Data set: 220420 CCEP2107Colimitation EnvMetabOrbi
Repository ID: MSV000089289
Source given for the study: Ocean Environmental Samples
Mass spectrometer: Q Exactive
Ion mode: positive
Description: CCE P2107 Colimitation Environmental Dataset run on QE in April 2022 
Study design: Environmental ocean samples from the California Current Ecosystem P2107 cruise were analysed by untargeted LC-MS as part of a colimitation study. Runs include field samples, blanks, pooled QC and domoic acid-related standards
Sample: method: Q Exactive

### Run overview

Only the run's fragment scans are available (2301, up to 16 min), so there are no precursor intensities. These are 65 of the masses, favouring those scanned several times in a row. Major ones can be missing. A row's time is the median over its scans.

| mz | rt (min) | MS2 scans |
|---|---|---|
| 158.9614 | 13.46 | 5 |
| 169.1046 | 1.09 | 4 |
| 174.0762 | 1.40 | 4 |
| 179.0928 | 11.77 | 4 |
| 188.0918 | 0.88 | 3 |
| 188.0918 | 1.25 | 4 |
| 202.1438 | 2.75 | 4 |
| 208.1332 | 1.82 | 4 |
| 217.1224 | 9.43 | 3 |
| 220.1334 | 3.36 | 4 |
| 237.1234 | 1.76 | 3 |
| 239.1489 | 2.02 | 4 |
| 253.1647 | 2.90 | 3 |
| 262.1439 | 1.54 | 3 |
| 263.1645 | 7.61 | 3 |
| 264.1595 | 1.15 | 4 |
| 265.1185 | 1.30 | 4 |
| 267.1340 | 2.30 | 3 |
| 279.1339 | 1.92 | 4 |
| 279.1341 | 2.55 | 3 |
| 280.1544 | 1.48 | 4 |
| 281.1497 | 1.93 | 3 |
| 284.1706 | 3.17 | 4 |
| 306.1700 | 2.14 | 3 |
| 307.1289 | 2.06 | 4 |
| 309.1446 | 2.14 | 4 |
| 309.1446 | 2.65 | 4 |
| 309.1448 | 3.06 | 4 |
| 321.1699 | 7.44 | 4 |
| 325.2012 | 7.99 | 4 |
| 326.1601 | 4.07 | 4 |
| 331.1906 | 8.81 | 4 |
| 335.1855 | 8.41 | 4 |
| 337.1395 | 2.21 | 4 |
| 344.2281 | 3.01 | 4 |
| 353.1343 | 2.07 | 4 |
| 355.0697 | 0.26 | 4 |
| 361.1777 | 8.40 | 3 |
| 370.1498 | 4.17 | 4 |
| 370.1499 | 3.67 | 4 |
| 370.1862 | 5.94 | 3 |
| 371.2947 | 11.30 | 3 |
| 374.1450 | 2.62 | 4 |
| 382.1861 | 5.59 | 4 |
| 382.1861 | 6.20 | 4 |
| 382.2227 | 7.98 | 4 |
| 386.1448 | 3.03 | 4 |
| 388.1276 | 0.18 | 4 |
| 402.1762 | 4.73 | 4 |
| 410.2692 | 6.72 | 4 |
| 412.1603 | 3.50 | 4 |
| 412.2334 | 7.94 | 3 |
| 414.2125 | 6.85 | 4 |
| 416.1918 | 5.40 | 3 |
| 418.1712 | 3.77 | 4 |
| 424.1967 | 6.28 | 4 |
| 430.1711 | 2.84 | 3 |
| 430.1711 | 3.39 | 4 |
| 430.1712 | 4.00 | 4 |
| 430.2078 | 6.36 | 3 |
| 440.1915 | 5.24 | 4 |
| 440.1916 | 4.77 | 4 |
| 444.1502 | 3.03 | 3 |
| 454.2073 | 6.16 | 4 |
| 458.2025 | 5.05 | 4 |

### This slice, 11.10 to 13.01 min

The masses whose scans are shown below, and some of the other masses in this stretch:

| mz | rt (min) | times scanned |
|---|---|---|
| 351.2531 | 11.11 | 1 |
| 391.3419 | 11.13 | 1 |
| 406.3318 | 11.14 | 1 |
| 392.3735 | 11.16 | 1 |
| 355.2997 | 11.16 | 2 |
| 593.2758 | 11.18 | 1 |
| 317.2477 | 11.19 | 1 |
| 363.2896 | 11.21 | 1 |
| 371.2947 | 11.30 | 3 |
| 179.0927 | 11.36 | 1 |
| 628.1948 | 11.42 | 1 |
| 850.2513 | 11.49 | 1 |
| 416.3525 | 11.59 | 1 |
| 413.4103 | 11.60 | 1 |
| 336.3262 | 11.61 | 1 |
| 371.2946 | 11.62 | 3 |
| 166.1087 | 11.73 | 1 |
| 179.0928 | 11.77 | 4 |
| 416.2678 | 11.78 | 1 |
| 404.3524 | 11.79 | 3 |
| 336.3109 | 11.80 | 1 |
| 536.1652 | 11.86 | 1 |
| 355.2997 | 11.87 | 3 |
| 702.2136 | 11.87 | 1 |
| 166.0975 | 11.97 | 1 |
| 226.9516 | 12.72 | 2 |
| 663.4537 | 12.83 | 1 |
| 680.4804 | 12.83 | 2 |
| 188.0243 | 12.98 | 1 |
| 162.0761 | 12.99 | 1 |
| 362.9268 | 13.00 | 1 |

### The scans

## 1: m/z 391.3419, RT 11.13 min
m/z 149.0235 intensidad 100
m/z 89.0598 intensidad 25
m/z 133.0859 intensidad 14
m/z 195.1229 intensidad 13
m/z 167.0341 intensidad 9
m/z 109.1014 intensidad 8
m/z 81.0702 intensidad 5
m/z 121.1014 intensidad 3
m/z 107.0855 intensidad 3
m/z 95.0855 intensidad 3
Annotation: Composition C22H47O5+; not identified further.

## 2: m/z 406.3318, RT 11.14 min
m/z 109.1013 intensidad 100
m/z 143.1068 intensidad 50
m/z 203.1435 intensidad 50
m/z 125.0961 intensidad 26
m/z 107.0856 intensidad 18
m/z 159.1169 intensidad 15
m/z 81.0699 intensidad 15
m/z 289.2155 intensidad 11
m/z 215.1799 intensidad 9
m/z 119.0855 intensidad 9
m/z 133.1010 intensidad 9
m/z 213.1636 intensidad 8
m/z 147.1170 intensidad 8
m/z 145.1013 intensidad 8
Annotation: Ion C25H44NO3+, likely [M+NH4]+ of C25H40O3; structure open.
Fragment ions:
  289.2155 = C19H29O2+
  215.1799 = C16H23+
  213.1636 = C16H21+
  203.1435 = C14H19O+
  159.1169 = C12H15+
  147.1170 = C11H15+
  145.1013 = C11H13+
  143.1068 = C8H15O2+
  133.1010 = C10H13+
  125.0961 = C8H13O+
  119.0855 = C9H11+
  109.1013 = C8H13+
  107.0856 = C8H11+
  81.0699 = C6H9+

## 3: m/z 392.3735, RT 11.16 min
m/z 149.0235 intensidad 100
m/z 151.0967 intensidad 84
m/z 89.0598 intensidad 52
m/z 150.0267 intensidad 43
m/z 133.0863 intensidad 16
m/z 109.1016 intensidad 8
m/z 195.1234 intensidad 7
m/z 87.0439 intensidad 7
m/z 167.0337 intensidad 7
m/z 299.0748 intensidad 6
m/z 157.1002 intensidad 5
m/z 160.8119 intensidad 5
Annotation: Tentative composition C22H50NO4+.
Fragment ions:
  151.0967 = C6H15O4+
  109.1016 = C8H13+
  87.0439 = C4H7O2+

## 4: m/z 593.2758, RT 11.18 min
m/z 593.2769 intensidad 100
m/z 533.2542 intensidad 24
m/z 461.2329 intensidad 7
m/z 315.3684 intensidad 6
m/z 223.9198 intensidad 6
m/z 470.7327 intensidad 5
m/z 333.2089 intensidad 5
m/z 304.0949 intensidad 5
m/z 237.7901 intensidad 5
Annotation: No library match. No formula scored well. Precursor loses C2H4O2 to 533.2542, C5H8O4 to 461.2329.

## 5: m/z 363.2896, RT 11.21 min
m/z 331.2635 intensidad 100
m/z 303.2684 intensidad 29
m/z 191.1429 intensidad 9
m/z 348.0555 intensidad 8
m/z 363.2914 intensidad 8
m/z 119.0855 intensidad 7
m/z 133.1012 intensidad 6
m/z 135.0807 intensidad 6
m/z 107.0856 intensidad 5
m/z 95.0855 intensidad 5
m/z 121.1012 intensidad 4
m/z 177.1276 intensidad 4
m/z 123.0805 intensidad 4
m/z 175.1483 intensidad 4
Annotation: Ion C23H39O3+, likely [M+H]+ of C23H38O3; structure open.
Fragment ions:
  363.2914 = C23H39O3+ precursor
  331.2635 = C22H35O2+
  303.2684 = C21H35O+
  191.1429 = C13H19O+
  177.1276 = C12H17O+
  135.0807 = C9H11O+
  133.1012 = C10H13+
  123.0805 = C8H11O+
  121.1012 = C9H13+
  119.0855 = C9H11+
  107.0856 = C8H11+
  95.0855 = C7H11+

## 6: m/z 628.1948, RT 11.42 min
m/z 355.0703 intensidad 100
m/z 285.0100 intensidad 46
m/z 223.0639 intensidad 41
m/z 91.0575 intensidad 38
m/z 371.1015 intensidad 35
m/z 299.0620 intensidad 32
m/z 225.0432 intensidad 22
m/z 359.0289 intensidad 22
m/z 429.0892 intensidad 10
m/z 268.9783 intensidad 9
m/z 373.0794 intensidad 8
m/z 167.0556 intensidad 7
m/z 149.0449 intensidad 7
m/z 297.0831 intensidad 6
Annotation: Likely siloxane background ion.

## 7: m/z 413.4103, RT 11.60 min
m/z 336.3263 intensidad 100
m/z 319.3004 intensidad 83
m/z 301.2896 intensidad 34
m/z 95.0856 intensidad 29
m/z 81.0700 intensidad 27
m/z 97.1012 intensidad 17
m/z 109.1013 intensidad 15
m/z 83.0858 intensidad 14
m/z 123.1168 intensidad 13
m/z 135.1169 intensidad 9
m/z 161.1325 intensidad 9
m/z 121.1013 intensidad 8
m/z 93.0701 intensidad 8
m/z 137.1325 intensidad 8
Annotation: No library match. Tentative formulas, best first: C25H53N2O2+, score 0.28. Low-mass fragments fit 161.1325 C12H17+, 137.1325 C10H17+, 135.1169 C10H15+, 123.1168 C9H15+, 121.1013 C9H13+, 109.1013 C8H13+, 97.1012 C7H13+, 95.0856 C7H11+, 93.0701 C7H9+, 83.0858 C6H11+, 81.0700 C6H9+.

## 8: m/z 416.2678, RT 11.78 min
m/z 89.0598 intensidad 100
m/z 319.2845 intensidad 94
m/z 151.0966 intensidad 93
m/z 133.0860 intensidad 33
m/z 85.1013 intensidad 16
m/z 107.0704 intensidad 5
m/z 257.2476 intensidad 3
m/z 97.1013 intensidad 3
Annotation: Likely 2-[2-(2-dodecoxyethoxy)ethoxy]ethyl hydrogen sulfate, CCCCCCCCCCCCOCCOCCOCCOS(=O)(=O)O or a close isomer (C18H38O7S, [M+NH4]+). Class: Organic sulfuric acids and derivatives.
Fragment ions:
  319.2845 = C18H39O4+
  151.0966 = C6H15O4+
  133.0860 = C6H13O3+
  107.0704 = C4H11O3+
  89.0598 = C4H9O2+
  85.1013 = C6H13+

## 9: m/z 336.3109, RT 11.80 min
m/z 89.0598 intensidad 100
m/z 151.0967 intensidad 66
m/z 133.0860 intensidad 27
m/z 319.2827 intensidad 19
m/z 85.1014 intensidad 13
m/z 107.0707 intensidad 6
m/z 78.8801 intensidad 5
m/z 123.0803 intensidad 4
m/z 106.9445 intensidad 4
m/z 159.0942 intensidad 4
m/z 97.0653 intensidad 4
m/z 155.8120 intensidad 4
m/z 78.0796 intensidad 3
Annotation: Likely Triethylene Glycol Monododecyl Ether, CCCCCCCCCCCCOCCOCCOCCO or a close isomer (C18H38O4, [M+NH4]+). Class: Organooxygen compounds.
Fragment ions:
  151.0967 = C6H15O4+
  123.0803 = C8H11O+
  107.0707 = C4H11O3+
  85.1014 = C6H13+

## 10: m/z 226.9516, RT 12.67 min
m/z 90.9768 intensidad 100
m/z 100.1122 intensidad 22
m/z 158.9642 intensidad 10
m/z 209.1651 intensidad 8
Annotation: Likely salt cluster ion.

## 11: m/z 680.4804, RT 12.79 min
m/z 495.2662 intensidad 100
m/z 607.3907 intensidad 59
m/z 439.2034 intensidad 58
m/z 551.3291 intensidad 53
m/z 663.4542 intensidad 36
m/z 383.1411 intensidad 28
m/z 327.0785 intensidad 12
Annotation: [M+NH4]+ of C42H63O4P, probably Tris(2,4-di-tert-butylphenyl)phosphate, CC(C)(C)c1ccc(OP(=O)(Oc2ccc(C(C)(C)C)cc2C(C)(C)C)Oc2ccc(C(C)(C)C)cc2C(C)(C)C)c(C(C)(C)C)c1. Class: Organic phosphoric acids and derivatives.
Fragment ions:
  663.4542 = C42H64O4P+
  607.3907 = C38H56O4P+
  551.3291 = C34H48O4P+
  495.2662 = C30H40O4P+
  439.2034 = C26H32O4P+
  383.1411 = C22H24O4P+
  327.0785 = C18H16O4P+
Structure candidates for C42H63O4P [M+NH4]+, most likely first:
  84% Tris(2,4-di-tert-butylphenyl)phosphate, CC(C)(C)c1ccc(OP(=O)(Oc2ccc(C(C)(C)C)cc2C(C)(C)C)Oc2ccc(C(C)(C)C)cc2C(C)(C)C)c(C(C)(C)C)c1
  16% something else

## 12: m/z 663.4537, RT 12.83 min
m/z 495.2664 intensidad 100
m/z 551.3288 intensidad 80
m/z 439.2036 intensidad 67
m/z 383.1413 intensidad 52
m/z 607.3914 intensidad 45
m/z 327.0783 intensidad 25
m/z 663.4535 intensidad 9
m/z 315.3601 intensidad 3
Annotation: Elutes with scan 11, and the two masses fit one molecule, C42H63O4P, as [M+NH4]+ there and [M+H]+ here. [M+H]+ of Tris(2,4-di-tert-butylphenyl)phosphate (C42H63O4P); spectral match. CC(C)(C)c1ccc(OP(=O)(Oc2ccc(C(C)(C)C)cc2C(C)(C)C)Oc2ccc(C(C)(C)C)cc2C(C)(C)C)c(C(C)(C)C)c1.
Fragment ions:
  663.4535 = C42H64O4P+ precursor
  607.3914 = C38H56O4P+
  551.3288 = C34H48O4P+
  495.2664 = C30H40O4P+
  439.2036 = C26H32O4P+
  383.1413 = C22H24O4P+

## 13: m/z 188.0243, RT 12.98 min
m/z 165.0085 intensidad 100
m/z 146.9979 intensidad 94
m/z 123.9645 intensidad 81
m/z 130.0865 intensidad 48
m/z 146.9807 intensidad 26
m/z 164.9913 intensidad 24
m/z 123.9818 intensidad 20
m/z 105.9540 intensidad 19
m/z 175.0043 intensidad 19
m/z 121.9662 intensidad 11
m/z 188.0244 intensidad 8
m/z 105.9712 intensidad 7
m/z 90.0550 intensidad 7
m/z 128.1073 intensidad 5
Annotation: Probably not a sample metabolite as such: iron adduct ion, FeC5H12N2O2+.

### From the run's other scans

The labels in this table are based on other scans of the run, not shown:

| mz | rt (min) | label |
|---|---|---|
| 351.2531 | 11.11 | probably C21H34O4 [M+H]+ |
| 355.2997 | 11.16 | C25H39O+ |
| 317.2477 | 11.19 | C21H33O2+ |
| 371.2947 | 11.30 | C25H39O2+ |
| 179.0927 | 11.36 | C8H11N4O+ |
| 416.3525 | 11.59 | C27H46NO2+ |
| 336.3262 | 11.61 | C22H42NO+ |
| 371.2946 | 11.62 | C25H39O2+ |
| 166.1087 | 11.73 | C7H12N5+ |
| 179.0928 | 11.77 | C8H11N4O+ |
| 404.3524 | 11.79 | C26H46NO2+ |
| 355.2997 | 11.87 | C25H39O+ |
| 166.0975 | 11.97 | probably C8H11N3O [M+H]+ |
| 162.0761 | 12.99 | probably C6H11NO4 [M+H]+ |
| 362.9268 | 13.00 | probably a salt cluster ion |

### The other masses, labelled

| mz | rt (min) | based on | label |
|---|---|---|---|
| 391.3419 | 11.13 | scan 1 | probably C22H47O5+ |
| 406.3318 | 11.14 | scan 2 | probably C25H40O3 [M+NH4]+ |
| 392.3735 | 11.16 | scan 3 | tentatively C22H50NO4+ |
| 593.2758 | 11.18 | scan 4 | unknown |
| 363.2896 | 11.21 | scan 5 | probably C23H38O3 [M+H]+ |
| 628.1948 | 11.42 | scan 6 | probably a siloxane background ion |
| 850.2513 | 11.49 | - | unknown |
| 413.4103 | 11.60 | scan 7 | unknown |
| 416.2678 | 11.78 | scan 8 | likely 2-[2-(2-dodecoxyethoxy)ethoxy]ethyl hydrogen sulfate or an isomer, C18H38O7S [M+NH4]+, usually a lab contaminant |
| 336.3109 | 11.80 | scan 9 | likely Triethylene Glycol Monododecyl Ether or an isomer, C18H38O4 [M+NH4]+, usually a lab contaminant |
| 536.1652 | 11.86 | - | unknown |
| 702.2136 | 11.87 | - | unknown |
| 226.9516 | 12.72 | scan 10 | probably a salt cluster ion |
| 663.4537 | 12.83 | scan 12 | putatively Tris(2,4-di-tert-butylphenyl)phosphate, C42H63O4P [M+H]+, usually a lab contaminant |
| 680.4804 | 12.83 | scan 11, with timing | probably [M+NH4]+ of the molecule that gives 663.4537 (putatively Tris(2,4-di-tert-butylphenyl)phosphate), usually a lab contaminant |
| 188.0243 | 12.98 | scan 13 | probably an iron adduct ion |

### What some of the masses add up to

- At 12.83 min, 2 masses probably come from one molecule, putatively Tris(2,4-di-tert-butylphenyl)phosphate (C42H63O4P), usually a lab contaminant: 663.4537 [M+H]+ and 680.4804 [M+NH4]+.